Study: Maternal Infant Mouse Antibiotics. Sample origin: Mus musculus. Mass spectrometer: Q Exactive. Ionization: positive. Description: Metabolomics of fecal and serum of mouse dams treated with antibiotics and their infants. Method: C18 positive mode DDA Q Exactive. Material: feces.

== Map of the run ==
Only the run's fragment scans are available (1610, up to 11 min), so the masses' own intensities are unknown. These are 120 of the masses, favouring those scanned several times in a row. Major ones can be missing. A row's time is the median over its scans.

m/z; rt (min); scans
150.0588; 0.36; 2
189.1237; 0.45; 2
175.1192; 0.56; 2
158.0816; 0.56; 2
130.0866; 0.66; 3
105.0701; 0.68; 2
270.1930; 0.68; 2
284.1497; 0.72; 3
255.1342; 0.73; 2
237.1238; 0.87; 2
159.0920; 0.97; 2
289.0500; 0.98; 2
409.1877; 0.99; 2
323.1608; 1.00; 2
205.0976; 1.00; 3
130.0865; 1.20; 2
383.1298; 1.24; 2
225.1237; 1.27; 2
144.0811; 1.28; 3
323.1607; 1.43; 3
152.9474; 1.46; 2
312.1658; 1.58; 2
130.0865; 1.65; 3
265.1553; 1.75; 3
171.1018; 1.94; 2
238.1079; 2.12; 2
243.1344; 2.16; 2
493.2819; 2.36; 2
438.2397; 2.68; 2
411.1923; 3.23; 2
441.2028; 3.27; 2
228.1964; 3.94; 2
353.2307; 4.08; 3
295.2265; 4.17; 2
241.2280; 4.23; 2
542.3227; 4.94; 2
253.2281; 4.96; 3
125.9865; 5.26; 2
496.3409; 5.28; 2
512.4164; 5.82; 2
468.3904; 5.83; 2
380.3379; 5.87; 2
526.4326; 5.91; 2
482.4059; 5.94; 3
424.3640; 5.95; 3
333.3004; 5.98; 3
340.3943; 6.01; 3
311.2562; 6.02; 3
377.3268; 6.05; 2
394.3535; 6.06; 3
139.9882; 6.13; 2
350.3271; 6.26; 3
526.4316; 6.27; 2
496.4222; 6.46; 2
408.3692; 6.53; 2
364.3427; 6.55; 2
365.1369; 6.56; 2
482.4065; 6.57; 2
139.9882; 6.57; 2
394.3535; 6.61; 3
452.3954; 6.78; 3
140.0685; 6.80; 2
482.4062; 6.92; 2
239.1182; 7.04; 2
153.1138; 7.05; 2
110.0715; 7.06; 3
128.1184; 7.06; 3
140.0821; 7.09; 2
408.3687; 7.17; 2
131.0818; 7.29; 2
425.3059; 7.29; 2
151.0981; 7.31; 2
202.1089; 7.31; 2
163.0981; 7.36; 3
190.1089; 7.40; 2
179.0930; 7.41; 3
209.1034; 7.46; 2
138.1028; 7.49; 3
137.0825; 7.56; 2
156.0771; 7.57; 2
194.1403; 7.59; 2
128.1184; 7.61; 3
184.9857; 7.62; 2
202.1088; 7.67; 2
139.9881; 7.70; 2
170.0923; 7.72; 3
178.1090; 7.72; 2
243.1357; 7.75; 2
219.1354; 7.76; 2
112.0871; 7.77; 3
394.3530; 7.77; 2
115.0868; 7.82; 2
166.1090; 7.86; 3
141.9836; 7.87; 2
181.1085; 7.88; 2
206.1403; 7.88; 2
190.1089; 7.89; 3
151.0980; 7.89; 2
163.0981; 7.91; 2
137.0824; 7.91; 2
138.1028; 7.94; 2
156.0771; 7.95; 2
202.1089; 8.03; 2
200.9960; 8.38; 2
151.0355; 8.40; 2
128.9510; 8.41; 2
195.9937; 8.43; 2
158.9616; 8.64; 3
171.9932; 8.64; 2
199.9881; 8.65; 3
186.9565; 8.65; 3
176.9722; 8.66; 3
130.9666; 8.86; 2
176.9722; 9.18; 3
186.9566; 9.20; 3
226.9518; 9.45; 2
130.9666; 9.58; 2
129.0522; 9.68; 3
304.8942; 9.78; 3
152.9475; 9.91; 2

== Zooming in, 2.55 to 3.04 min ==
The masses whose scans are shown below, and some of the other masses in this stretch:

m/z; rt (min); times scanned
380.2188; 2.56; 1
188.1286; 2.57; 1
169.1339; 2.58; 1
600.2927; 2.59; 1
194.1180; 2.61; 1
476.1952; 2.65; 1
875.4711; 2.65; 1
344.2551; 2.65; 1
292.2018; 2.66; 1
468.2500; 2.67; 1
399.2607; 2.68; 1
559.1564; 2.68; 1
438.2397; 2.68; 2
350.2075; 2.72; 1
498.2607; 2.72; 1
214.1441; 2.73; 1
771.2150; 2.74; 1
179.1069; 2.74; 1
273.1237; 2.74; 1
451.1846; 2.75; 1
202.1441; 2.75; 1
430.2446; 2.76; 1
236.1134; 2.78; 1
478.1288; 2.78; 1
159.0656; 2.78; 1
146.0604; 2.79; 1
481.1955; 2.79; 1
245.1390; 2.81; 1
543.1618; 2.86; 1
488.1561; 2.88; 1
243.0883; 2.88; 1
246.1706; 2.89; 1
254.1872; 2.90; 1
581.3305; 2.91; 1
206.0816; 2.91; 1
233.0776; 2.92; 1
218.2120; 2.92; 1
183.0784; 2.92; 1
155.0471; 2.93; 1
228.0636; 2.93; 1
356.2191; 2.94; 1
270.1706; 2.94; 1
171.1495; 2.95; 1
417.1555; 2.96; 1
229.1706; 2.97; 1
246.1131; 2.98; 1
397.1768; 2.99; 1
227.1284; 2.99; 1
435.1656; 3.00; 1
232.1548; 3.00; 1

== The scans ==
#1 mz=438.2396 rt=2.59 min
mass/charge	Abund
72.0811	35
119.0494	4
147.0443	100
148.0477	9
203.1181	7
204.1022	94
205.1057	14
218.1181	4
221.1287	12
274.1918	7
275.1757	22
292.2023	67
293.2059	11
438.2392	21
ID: Neutral formula C25H31N3O4 ([M+H]+); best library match Dicoumaroyl Spermidine, SMILES O=C(C=Cc1ccc(O)cc1)NCCCCNCCCNC(=O)C=Cc1ccc(O)cc1. Stereochemistry is not determined. Belongs to Benzene and substituted derivatives.
Fragment ions:
  m/z 438.2392 precursor
  m/z 292.2023 C16H26N3O2+ loss of C9H6O2
  m/z 275.1757 C16H23N2O2+ loss of C9H9NO2
  m/z 274.1918 C16H24N3O+ loss of C9H8O3
  m/z 221.1287 C12H17N2O2+ (*NCCCNC(=O)C=Cc1ccc(O)cc1)
  m/z 204.1022 C12H14NO2+ (*CCCNC(=O)C=Cc1ccc(O)cc1)
  m/z 203.1181 C12H15N2O+
  m/z 147.0443 C9H7O2+ coumaroyl acylium
  m/z 119.0494 C8H7O+ (*C=Cc1ccc(O)cc1)
  m/z 72.0811 C4H10N+

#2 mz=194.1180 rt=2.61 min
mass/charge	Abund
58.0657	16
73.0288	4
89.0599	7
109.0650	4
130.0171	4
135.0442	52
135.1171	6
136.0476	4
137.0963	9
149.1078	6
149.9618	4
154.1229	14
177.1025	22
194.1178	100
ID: Ion C11H16NO2+, likely [M+H]+ of C11H15NO2; structure open.
Fragment ions:
  m/z 194.1178 precursor
  m/z 137.0963 C9H13O+ loss of C2H3NO
  m/z 135.1171 C10H15+ loss of CHNO2
  m/z 135.0442 C8H7O2+ loss of C3H9N
  m/z 109.0650 C7H9O+ loss of C4H7NO
  m/z 73.0288 C3H5O2+ loss of C8H11N
  m/z 58.0657 C3H8N+ loss of C8H8O2

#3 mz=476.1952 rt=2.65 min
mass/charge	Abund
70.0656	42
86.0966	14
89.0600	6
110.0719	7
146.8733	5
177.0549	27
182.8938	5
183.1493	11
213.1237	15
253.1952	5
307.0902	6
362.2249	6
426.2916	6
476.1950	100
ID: Appears at about the same time as scan 1, and together they fit one molecule, C25H31N3O4, as [M+H]+ there and [M+K]+ here. That would make the ion C25H31KN3O4+.
Fragment ions:
  m/z 476.1950 precursor
  m/z 253.1952 C19H25+
  m/z 213.1237 C10H17N2O3+
  m/z 183.1493 C10H19N2O+
  m/z 177.0549 C10H9O3+
  m/z 110.0719 C5H8N3+
  m/z 86.0966 C5H12N+
  m/z 70.0656 C4H8N+

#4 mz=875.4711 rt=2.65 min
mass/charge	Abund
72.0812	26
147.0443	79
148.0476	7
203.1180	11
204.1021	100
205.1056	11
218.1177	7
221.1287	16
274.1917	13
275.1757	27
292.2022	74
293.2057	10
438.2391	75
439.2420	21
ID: Comes out with scan 1, and together they fit one molecule, C25H31N3O4, as [M+H]+ there and [2M+H]+ here. So this ion is probably C50H63N6O8+.
Fragment ions:
  m/z 438.2391 C25H32N3O4+
  m/z 292.2022 C16H26N3O2+
  m/z 275.1757 C16H23N2O2+
  m/z 274.1917 C16H24N3O+
  m/z 221.1287 C12H17N2O2+
  m/z 218.1177 C13H16NO2+
  m/z 204.1021 C12H14NO2+
  m/z 203.1180 C12H15N2O+
  m/z 147.0443 C9H7O2+
  m/z 72.0812 C4H10N+

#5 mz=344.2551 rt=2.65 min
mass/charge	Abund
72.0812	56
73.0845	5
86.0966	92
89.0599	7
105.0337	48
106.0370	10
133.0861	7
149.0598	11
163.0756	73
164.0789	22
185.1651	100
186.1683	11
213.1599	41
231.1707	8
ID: Ion C17H34N3O4+, likely [M+H]+ of C17H33N3O4; structure open. Class: Polypeptides.
Ranked candidates for C17H33N3O4 [M+H]+:
  6% Val-Ile-Ile, CCC(C)C(NC(=O)C(NC(=O)C(N)C(C)C)C(C)CC)C(=O)O
  4% Val-Ile-Leu, CCC(C)C(NC(=O)C(N)C(C)C)C(=O)NC(CC(C)C)C(=O)O
  3% Val-Leu-Ile, CCC(C)C(NC(=O)C(CC(C)C)NC(=O)C(N)C(C)C)C(=O)O
  87% other
Fragment ions:
  m/z 231.1707 C11H23N2O3+ loss of C6H11NO
  m/z 213.1599 C11H21N2O2+ loss of C6H13NO2
  m/z 185.1651 C10H21N2O+ loss of C7H13NO3
  m/z 163.0756 C10H11O2+
  m/z 149.0598 C9H9O2+
  m/z 105.0337 C7H5O+
  m/z 86.0966 C5H12N+
  m/z 72.0812 C4H10N+

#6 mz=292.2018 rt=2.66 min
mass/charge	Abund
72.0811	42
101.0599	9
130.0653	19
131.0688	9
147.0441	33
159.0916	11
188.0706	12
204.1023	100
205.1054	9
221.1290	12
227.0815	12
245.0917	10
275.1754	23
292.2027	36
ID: Ion C16H26N3O2+, likely [M+H]+ of C16H25N3O2; structure open.
Ranked candidates for C16H25N3O2 [M+H]+:
  10% NCCCCNCCCNC(=O)C=Cc1ccc(O)cc1 (in silico)
  8% p-Coumaroyl spermidine, NCCCNCCCCNC(=O)C=Cc1ccc(O)cc1
  4% NCCCCNCCCNC(=O)C=Cc1cccc(O)c1 (in silico)
  78% other
Fragment ions:
  m/z 292.2027 precursor
  m/z 275.1754 C16H23N2O2+ loss of NH3
  m/z 221.1290 C12H17N2O2+ loss of C4H9N
  m/z 204.1023 C12H14NO2+ loss of C4H12N2
  m/z 159.0916 C10H11N2+ loss of C6H15NO2
  m/z 147.0441 C9H7O2+ loss of C7H19N3
  m/z 130.0653 C9H8N+ loss of C7H18N2O2
  m/z 101.0599 C5H9O2+ loss of C11H17N3
  m/z 72.0811 C4H10N+

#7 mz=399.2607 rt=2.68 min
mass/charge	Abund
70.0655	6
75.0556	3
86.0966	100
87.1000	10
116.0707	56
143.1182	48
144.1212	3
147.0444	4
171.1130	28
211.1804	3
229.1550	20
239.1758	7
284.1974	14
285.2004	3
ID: [M+H]+ of C19H34N4O5; a weak lead is Ile-Gly-Leu-Pro, CCC(C)C(N)C(=O)NCC(=O)NC(CC(C)C)C(=O)N1CCCC1C(=O)O or something close to it.
Fragment ions:
  m/z 284.1974 C14H26N3O3+ loss of C5H9NO2
  m/z 239.1758 C13H23N2O2+ loss of C6H12N2O3
  m/z 229.1550 C11H21N2O3+ loss of C8H14N2O2
  m/z 171.1130 C8H15N2O2+
  m/z 143.1182 C7H15N2O+
  m/z 116.0707 C5H10NO2+
  m/z 86.0966 C5H12N+
  m/z 70.0655 C4H8N+

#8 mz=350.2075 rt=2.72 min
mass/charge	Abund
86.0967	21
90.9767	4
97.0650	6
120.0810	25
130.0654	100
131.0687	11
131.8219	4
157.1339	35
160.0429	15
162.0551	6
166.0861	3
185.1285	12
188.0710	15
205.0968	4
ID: Ion C18H28N3O4+, likely [M+H]+ of C18H27N3O4; structure open. This scan alone may not settle the call.
Fragment ions:
  m/z 188.0710 C11H10NO2+ loss of C7H18N2O2
  m/z 185.1285 C9H17N2O2+ loss of C9H11NO2
  m/z 162.0551 C9H8NO2+ loss of C9H20N2O2
  m/z 157.1339 C8H17N2O+ loss of C10H11NO3
  m/z 130.0654 C9H8N+
  m/z 120.0810 C8H10N+
  m/z 97.0650 C6H9O+
  m/z 86.0967 C5H12N+

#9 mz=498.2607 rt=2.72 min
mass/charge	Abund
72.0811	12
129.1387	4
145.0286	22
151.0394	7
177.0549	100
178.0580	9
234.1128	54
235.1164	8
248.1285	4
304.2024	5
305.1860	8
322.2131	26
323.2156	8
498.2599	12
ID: [M+H]+ of Di-feruloyl-spermidine (C27H35N3O6); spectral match. COc1cc(C=CC(=O)NCCCCNCCCNC(=O)C=Cc2ccc(O)c(OC)c2)ccc1O Regioisomers cannot be ruled out by MS2. Compound class: Phenols.
Fragment ions:
  m/z 498.2599 precursor
  m/z 322.2131 C17H28N3O3+ loss of C10H8O3
  m/z 305.1860 C17H25N2O3+ loss of C10H11NO3
  m/z 234.1128 C13H16NO3+ (*CCCNC(=O)C=Cc1ccc(O)c(OC)c1)
  m/z 177.0549 C10H9O3+ feruloyl acylium
  m/z 145.0286 C9H5O2+

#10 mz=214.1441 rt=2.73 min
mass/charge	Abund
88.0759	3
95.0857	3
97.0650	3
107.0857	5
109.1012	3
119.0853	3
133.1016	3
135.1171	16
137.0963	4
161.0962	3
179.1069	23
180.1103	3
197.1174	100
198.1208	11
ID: Likely Loliolide, CC1(C)CC(O)CC2(C)OC(=O)C=C12 (C11H16O3, [M+NH4]+).
Ranked candidates for C11H16O3 [M+NH4]+:
  74% Loliolide, CC1(C)CC(O)CC2(C)OC(=O)C=C12
  7% 8-hydroxy-5,5-dimethyl-4-oxatricyclo[5.2.1.02,6]decan-3-one, CC1(C)OC(=O)C2C3CC(O)C(C3)C21
  19% other
Fragment ions:
  m/z 197.1174 C11H17O3+ loss of NH3
  m/z 179.1069 C11H15O2+ loss of H2O + NH3
  m/z 135.1171 C10H15+ loss of CH5NO3
  m/z 107.0857 C8H11+ loss of C3H9NO3

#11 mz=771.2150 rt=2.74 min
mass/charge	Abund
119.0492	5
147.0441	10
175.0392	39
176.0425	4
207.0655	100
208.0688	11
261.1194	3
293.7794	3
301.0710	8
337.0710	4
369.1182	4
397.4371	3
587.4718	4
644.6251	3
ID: Composition C37H39O18+; not identified further. Class: Flavonoids.
Fragment ions:
  m/z 369.1182 C17H21O9+
  m/z 301.0710 C16H13O6+
  m/z 207.0655 C11H11O4+
  m/z 175.0392 C10H7O3+
  m/z 147.0441 C9H7O2+
  m/z 119.0492 C8H7O+

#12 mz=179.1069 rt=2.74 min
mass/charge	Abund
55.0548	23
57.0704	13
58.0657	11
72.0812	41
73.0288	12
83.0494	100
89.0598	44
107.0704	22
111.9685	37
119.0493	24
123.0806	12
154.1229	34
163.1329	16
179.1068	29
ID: Composition C11H15O2+; not identified further. Possibly formed in the source.
Fragment ions:
  m/z 179.1068 precursor
  m/z 123.0806 C8H11O+ loss of C3H4O
  m/z 119.0493 C8H7O+ loss of C3H8O
  m/z 83.0494 C5H7O+ loss of C6H8O
  m/z 73.0288 C3H5O2+ loss of C8H10
  m/z 57.0704 C4H9+ loss of C7H6O2
  m/z 55.0548 C4H7+ loss of C7H8O2

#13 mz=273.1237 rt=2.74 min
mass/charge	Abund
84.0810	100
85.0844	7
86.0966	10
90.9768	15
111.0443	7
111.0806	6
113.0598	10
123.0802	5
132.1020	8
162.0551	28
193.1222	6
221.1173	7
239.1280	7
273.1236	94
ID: Ion formula probably C15H17N2O3+.
Fragment ions:
  m/z 273.1236 precursor
  m/z 162.0551 C9H8NO2+ loss of C6H9NO
  m/z 123.0802 C8H11O+ loss of C7H6N2O2
  m/z 113.0598 C6H9O2+ loss of C9H8N2O
  m/z 111.0806 C7H11O+ loss of C8H6N2O2
  m/z 111.0443 C6H7O2+ loss of C9H10N2O
  m/z 86.0966 C5H12N+ loss of C10H5NO3
  m/z 84.0810 C5H10N+ loss of C10H7NO3

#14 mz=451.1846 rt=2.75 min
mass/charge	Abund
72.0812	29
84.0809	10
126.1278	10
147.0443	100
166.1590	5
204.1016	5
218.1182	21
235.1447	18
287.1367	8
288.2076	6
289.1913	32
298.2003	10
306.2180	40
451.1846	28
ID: Small ions: 126.1278 C8H16N+, 84.0809 C5H10N+, 72.0812 C4H10N+.

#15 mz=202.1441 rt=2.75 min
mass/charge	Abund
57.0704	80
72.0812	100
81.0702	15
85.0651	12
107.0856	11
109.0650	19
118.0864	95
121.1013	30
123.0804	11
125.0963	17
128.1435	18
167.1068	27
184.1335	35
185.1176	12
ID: Composition C10H20NO3+; not identified further. This scan alone may not settle the call.
Fragment ions:
  m/z 185.1176 C10H17O3+ loss of NH3
  m/z 184.1335 C10H18NO2+ loss of H2O
  m/z 167.1068 C10H15O2+ loss of H2O + NH3
  m/z 128.1435 C8H18N+ loss of C2H2O3
  m/z 125.0963 C8H13O+ loss of C2H7NO2
  m/z 123.0804 C8H11O+
  m/z 121.1013 C9H13+
  m/z 118.0864 C5H12NO2+ loss of C5H8O
  m/z 109.0650 C7H9O+
  m/z 107.0856 C8H11+
  m/z 85.0651 C5H9O+ loss of C5H11NO2
  m/z 81.0702 C6H9+ loss of C4H11NO3
  m/z 72.0812 C4H10N+ loss of C6H10O3
  m/z 57.0704 C4H9+ loss of C6H11NO3

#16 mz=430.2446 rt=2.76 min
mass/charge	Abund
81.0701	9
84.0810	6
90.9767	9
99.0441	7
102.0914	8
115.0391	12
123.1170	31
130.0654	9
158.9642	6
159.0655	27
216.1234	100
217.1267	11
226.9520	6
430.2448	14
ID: Ion C21H36NO8+, likely [M+H]+ of C21H35NO8; structure open. Class: Carboxylic acids and derivatives.
Ranked candidates for C21H35NO8 [M+H]+:
  56% COC(=O)CCC(=O)OCCN1C(C)(C)CC(OC(=O)CCC(=O)OC)CC1(C)C
  44% other
Fragment ions:
  m/z 430.2448 precursor
  m/z 216.1234 C10H18NO4+
  m/z 159.0655 C7H11O4+
  m/z 130.0654 C9H8N+
  m/z 123.1170 C9H15+
  m/z 115.0391 C5H7O3+
  m/z 102.0914 C5H12NO+
  m/z 99.0441 C5H7O2+
  m/z 84.0810 C5H10N+
  m/z 81.0701 C6H9+

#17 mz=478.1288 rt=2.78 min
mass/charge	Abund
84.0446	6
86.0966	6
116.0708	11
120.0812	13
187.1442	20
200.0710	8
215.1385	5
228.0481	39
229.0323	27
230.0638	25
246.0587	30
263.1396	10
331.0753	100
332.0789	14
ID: Formula candidates: C21H24N3O8S+ 0.52. The first would be C21H23N3O8S as [M+H]+. If C21H24N3O8S+: assigned ions: 331.0753 C16H15N2O4S+, 263.1396 C14H19N2O3+, 246.0587 C13H12NO2S+, 230.0638 C13H12NOS+, 229.0323 C13H9O2S+, 228.0481 C13H10NOS+, 120.0812 C8H10N+, 116.0708 C5H10NO2+, 86.0966 C5H12N+, 84.0446 C4H6NO+.

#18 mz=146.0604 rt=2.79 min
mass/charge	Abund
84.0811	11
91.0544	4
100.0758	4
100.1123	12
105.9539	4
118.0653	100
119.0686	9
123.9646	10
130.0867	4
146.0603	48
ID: Composition C9H8NO+; not identified further. Class: Indoles and derivatives.
Fragment ions:
  m/z 146.0603 precursor
  m/z 118.0653 C8H8N+ loss of CO
  m/z 91.0544 C7H7+ loss of C2HNO

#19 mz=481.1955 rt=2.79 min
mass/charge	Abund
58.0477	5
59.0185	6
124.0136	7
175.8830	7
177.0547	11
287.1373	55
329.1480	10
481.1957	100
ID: Ion C24H30N2NaO7+, likely [M+Na]+ of C24H30N2O7; structure open. Class: Cinnamic acids and derivatives. This ion alone may not settle the call.
Fragment ions:
  m/z 481.1957 precursor
  m/z 329.1480 C16H22N2NaO4+ loss of C8H8O3
  m/z 287.1373 C14H20N2NaO3+ loss of C10H10O4
  m/z 177.0547 C10H9O3+

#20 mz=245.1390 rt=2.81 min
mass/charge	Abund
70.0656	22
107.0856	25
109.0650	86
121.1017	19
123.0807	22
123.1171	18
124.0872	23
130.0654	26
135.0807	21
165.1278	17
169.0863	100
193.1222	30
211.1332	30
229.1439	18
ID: Small ions: 169.0863 C9H13O3+, 165.1278 C11H17O+, 130.0654 C9H8N+, 124.0872 C6H10N3+, 123.1171 C9H15+, 123.0807 C8H11O+, 121.1017 C9H13+, 109.0650 C7H9O+, 107.0856 C8H11+, 70.0656 C4H8N+.

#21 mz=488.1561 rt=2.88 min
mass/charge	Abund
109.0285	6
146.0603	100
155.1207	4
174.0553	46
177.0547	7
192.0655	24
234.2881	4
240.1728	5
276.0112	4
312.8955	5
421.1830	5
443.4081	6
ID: Ion formula probably C24H26NO10+.
Fragment ions:
  m/z 192.0655 C10H10NO3+
  m/z 177.0547 C10H9O3+
  m/z 174.0553 C10H8NO2+
  m/z 146.0603 C9H8NO+
  m/z 109.0285 C6H5O2+

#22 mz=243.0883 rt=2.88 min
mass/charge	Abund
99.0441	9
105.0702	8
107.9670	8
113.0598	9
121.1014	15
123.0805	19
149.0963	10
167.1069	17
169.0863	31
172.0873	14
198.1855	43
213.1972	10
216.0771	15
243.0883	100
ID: Composition C12H11N4O2+; not identified further. This scan alone may not settle the call.

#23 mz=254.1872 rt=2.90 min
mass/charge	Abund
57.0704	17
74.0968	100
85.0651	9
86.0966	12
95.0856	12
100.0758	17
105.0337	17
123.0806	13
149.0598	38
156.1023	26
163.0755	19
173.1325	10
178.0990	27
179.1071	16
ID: Small ions: 173.1325 C13H17+, 156.1023 C8H14NO2+, 123.0806 C8H11O+, 100.0758 C5H10NO+, 95.0856 C7H11+, 86.0966 C5H12N+, 85.0651 C5H9O+, 74.0968 C4H12N+, 57.0704 C4H9+.

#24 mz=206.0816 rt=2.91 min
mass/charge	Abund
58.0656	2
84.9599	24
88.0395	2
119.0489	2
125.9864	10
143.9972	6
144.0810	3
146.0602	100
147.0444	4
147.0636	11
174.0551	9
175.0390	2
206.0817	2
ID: Probably not a sample metabolite as such: calcium adduct ion, CaC5H16N3O3+.

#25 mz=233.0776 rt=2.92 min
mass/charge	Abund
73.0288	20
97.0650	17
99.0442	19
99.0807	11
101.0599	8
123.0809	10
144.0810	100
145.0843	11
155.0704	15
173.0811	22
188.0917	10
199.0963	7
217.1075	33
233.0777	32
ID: Small ions: 155.0704 C8H11O3+, 123.0809 C8H11O+, 101.0599 C5H9O2+, 99.0807 C6H11O+, 99.0442 C5H7O2+, 97.0650 C6H9O+, 73.0288 C3H5O2+.

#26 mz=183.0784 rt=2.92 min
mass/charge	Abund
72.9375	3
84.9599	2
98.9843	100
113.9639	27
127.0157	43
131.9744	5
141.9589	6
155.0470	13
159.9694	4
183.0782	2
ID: Best structure, with high confidence: Triethyl phosphate, CCOP(=O)(OCC)OCC (C6H15O4P, [M+H]+). Class: Organic phosphoric acids and derivatives.
Ranked candidates for C6H15O4P [M+H]+:
  97% Triethyl phosphate, CCOP(=O)(OCC)OCC
  3% other
Fragment ions:
  m/z 183.0782 precursor
  m/z 155.0470 C4H12O4P+ loss of C2H4
  m/z 127.0157 C2H8O4P+ loss of C4H8
  m/z 98.9843 H4O4P+ loss of C6H12

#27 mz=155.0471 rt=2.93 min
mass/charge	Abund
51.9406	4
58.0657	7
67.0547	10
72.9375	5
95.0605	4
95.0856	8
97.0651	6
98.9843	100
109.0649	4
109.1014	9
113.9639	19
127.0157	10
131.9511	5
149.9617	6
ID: Ion formula probably C4H12O4P+. Possibly formed in the source.
Fragment ions:
  m/z 127.0157 C2H8O4P+ loss of C2H4
  m/z 98.9843 H4O4P+ loss of C4H8

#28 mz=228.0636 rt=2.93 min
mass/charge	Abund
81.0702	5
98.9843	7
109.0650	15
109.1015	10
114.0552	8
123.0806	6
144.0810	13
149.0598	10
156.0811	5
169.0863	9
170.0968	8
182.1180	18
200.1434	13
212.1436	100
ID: Composition C11H11NNaO3+; not identified further. This ion alone may not settle the call. Much of the strong signal is not assigned to this ion.

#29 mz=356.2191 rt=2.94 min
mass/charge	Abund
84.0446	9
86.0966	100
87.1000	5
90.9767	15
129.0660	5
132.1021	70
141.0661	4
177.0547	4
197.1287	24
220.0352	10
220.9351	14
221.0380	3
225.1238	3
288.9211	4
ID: Composition C17H30N3O5+; not identified further.
Fragment ions:
  m/z 197.1287 C10H17N2O2+ loss of C7H13NO3
  m/z 141.0661 C6H9N2O2+
  m/z 132.1021 C6H14NO2+
  m/z 129.0660 C5H9N2O2+
  m/z 86.0966 C5H12N+
  m/z 84.0446 C4H6NO+

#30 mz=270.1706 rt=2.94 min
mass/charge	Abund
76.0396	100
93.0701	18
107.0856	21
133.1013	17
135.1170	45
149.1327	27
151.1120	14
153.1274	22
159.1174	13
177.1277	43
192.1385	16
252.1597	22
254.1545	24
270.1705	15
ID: Composition C14H24NO4+; not identified further. Class: Carboxylic acids and derivatives.
Ranked candidates for C14H23NO4 [M+H]+:
  12% CCCCCC1C(=O)CCC1CC(=O)NCC(=O)O (in silico)
  88% other
Fragment ions:
  m/z 270.1705 precursor
  m/z 252.1597 C14H22NO3+ loss of H2O
  m/z 192.1385 C12H18NO+ loss of C2H6O3
  m/z 177.1277 C12H17O+ loss of C2H7NO3
  m/z 159.1174 C12H15+
  m/z 153.1274 C10H17O+ loss of C4H7NO3
  m/z 151.1120 C10H15O+ loss of C4H9NO3
  m/z 149.1327 C11H17+ loss of C3H7NO4
  m/z 135.1170 C10H15+ loss of C4H9NO4
  m/z 133.1013 C10H13+ loss of C4H11NO4
  m/z 107.0856 C8H11+ loss of C6H13NO4
  m/z 93.0701 C7H9+ loss of C7H15NO4
  m/z 76.0396 C2H6NO2+ loss of C12H18O2

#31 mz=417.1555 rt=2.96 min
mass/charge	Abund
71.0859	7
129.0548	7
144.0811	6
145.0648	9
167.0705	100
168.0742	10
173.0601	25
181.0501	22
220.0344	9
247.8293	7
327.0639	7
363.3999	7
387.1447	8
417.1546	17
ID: Composition C22H25O8+; not identified further.
Ranked candidates for C22H26O9 [M+H-H2O]+:
  34% Ciwujiatone, COc1cc(C(=O)C2COC(c3cc(OC)c(O)c(OC)c3)C2CO)cc(OC)c1O
  66% other
Fragment ions:
  m/z 417.1546 precursor
  m/z 387.1447 C21H23O7+ loss of CH2O
  m/z 181.0501 C9H9O4+
  m/z 173.0601 C11H9O2+
  m/z 167.0705 C9H11O3+
  m/z 145.0648 C10H9O+
  m/z 129.0548 C6H9O3+
  m/z 71.0859 C5H11+

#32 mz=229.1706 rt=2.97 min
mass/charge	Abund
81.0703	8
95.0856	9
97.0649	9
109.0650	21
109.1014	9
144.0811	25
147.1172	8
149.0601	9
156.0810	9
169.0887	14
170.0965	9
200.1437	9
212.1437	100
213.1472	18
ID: Ion formula probably C15H21N2+.
Fragment ions:
  m/z 212.1437 C15H18N+ loss of NH3
  m/z 200.1437 C14H18N+ loss of CH3N
  m/z 170.0965 C12H12N+ loss of C3H9N
  m/z 169.0887 C12H11N+•
  m/z 156.0810 C11H10N+ loss of C4H11N
  m/z 147.1172 C11H15+ loss of C4H6N2
  m/z 144.0811 C10H10N+ loss of C5H11N
  m/z 109.1014 C8H13+ loss of C7H8N2
  m/z 95.0856 C7H11+ loss of C8H10N2
  m/z 81.0703 C6H9+ loss of C9H12N2

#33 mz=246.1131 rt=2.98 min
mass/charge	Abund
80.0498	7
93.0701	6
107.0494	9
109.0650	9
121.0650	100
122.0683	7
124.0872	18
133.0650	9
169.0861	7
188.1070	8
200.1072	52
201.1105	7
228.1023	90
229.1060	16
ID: Composition C14H16NO3+; not identified further.
Fragment ions:
  m/z 228.1023 C14H14NO2+ loss of H2O
  m/z 200.1072 C13H14NO+ loss of CH2O2
  m/z 188.1070 C12H14NO+ loss of C2H2O2
  m/z 169.0861 C9H13O3+ loss of C5H3N
  m/z 133.0650 C9H9O+ loss of C5H7NO2
  m/z 121.0650 C8H9O+ loss of C6H7NO2
  m/z 109.0650 C7H9O+ loss of C7H7NO2
  m/z 107.0494 C7H7O+ loss of C7H9NO2
  m/z 93.0701 C7H9+ loss of C7H7NO3
  m/z 80.0498 C5H6N+ loss of C9H10O3

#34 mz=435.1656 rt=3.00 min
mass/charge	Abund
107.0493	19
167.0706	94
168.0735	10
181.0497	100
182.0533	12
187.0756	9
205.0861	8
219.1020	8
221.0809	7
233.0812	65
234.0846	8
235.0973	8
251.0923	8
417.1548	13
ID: Ion C22H27O9+, likely [M+H]+ of C22H26O9; structure open.
Ranked candidates for C22H26O9 [M+H]+:
  45% Ciwujiatone, COc1cc(C(=O)C2COC(c3cc(OC)c(O)c(OC)c3)C2CO)cc(OC)c1O
  3% COc1cc(C2OCC3C2COC3(O)c2cc(OC)c(O)c(OC)c2)cc(OC)c1O (in silico)
  52% other
Fragment ions:
  m/z 417.1548 C22H25O8+ loss of H2O
  m/z 251.0923 C13H15O5+ loss of C9H12O4
  m/z 235.0973 C13H15O4+
  m/z 233.0812 C13H13O4+
  m/z 221.0809 C12H13O4+
  m/z 219.1020 C13H15O3+
  m/z 205.0861 C12H13O3+
  m/z 187.0756 C12H11O2+
  m/z 181.0497 C9H9O4+
  m/z 167.0706 C9H11O3+
  m/z 107.0493 C7H7O+

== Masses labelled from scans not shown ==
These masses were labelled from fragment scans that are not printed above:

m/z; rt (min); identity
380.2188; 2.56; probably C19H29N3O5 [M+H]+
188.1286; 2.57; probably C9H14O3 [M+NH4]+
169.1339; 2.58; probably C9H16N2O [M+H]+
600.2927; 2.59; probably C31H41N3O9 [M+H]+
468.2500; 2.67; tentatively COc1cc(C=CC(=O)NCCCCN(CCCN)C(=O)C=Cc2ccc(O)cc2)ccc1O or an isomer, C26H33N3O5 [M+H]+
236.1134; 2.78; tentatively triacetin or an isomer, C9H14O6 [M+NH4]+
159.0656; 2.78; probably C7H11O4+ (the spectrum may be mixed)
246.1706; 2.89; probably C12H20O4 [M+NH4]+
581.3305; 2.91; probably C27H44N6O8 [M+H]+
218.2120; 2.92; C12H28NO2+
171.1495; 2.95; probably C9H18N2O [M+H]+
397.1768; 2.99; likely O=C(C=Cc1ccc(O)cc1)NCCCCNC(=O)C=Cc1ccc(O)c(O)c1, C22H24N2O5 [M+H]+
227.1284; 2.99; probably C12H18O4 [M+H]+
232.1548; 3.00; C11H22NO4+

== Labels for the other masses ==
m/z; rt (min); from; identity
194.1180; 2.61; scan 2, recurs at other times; probably C11H15NO2 [M+H]+ (perhaps background, or a peak's tail)
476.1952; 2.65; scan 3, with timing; probably [M+K]+ of the molecule that gives 438.2397 (putatively Dicoumaroyl Spermidine)
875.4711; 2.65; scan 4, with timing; probably [2M+H]+ of the molecule that gives 438.2397 (putatively Dicoumaroyl Spermidine)
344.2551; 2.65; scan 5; probably C17H33N3O4 [M+H]+
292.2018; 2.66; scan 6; probably C16H25N3O2 [M+H]+
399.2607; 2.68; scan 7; tentatively Ile-Gly-Leu-Pro or an isomer, C19H34N4O5 [M+H]+
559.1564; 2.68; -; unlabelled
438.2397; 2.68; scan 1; putatively Dicoumaroyl Spermidine, C25H31N3O4 [M+H]+
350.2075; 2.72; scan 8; probably C18H27N3O4 [M+H]+
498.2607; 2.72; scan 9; putatively Di-feruloyl-spermidine, C27H35N3O6 [M+H]+
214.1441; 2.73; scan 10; likely Loliolide, C11H16O3 [M+NH4]+
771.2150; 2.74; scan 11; C37H39O18+
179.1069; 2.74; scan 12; C11H15O2+
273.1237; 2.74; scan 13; tentatively C15H17N2O3+
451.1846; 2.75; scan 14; unlabelled
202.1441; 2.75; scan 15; probably C10H20NO3+
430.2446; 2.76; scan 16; probably C21H35NO8 [M+H]+
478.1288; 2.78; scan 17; unlabelled
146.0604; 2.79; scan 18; C9H8NO+
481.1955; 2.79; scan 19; probably C24H30N2O7 [M+Na]+
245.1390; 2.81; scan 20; unlabelled
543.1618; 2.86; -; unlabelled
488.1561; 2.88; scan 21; tentatively C24H26NO10+
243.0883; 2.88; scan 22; probably C12H11N4O2+
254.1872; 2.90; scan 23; unlabelled
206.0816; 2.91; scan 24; probably a calcium adduct ion
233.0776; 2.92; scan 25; unlabelled
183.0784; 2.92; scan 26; Triethyl phosphate, C6H15O4P [M+H]+, usually a lab contaminant
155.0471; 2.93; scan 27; tentatively C4H12O4P+
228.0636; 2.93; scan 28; probably C11H11NNaO3+ (the spectrum may be mixed)
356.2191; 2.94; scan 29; C17H30N3O5+
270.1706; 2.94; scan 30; C14H24NO4+
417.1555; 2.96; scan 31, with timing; probably [M+H-H2O]+ of the molecule that gives 435.1656 (C22H26O9)
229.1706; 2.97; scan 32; tentatively C15H21N2+
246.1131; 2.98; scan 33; C14H16NO3+
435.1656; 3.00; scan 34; probably C22H26O9 [M+H]+

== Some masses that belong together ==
- At 2.68 min, 3 masses probably come from one molecule, putatively Dicoumaroyl Spermidine (C25H31N3O4): 438.2397 [M+H]+, 476.1952 [M+K]+ and 875.4711 [2M+H]+.
- At 3.00 min, 2 masses probably come from one molecule, C22H26O9: 435.1656 [M+H]+ and 417.1555 [M+H-H2O]+.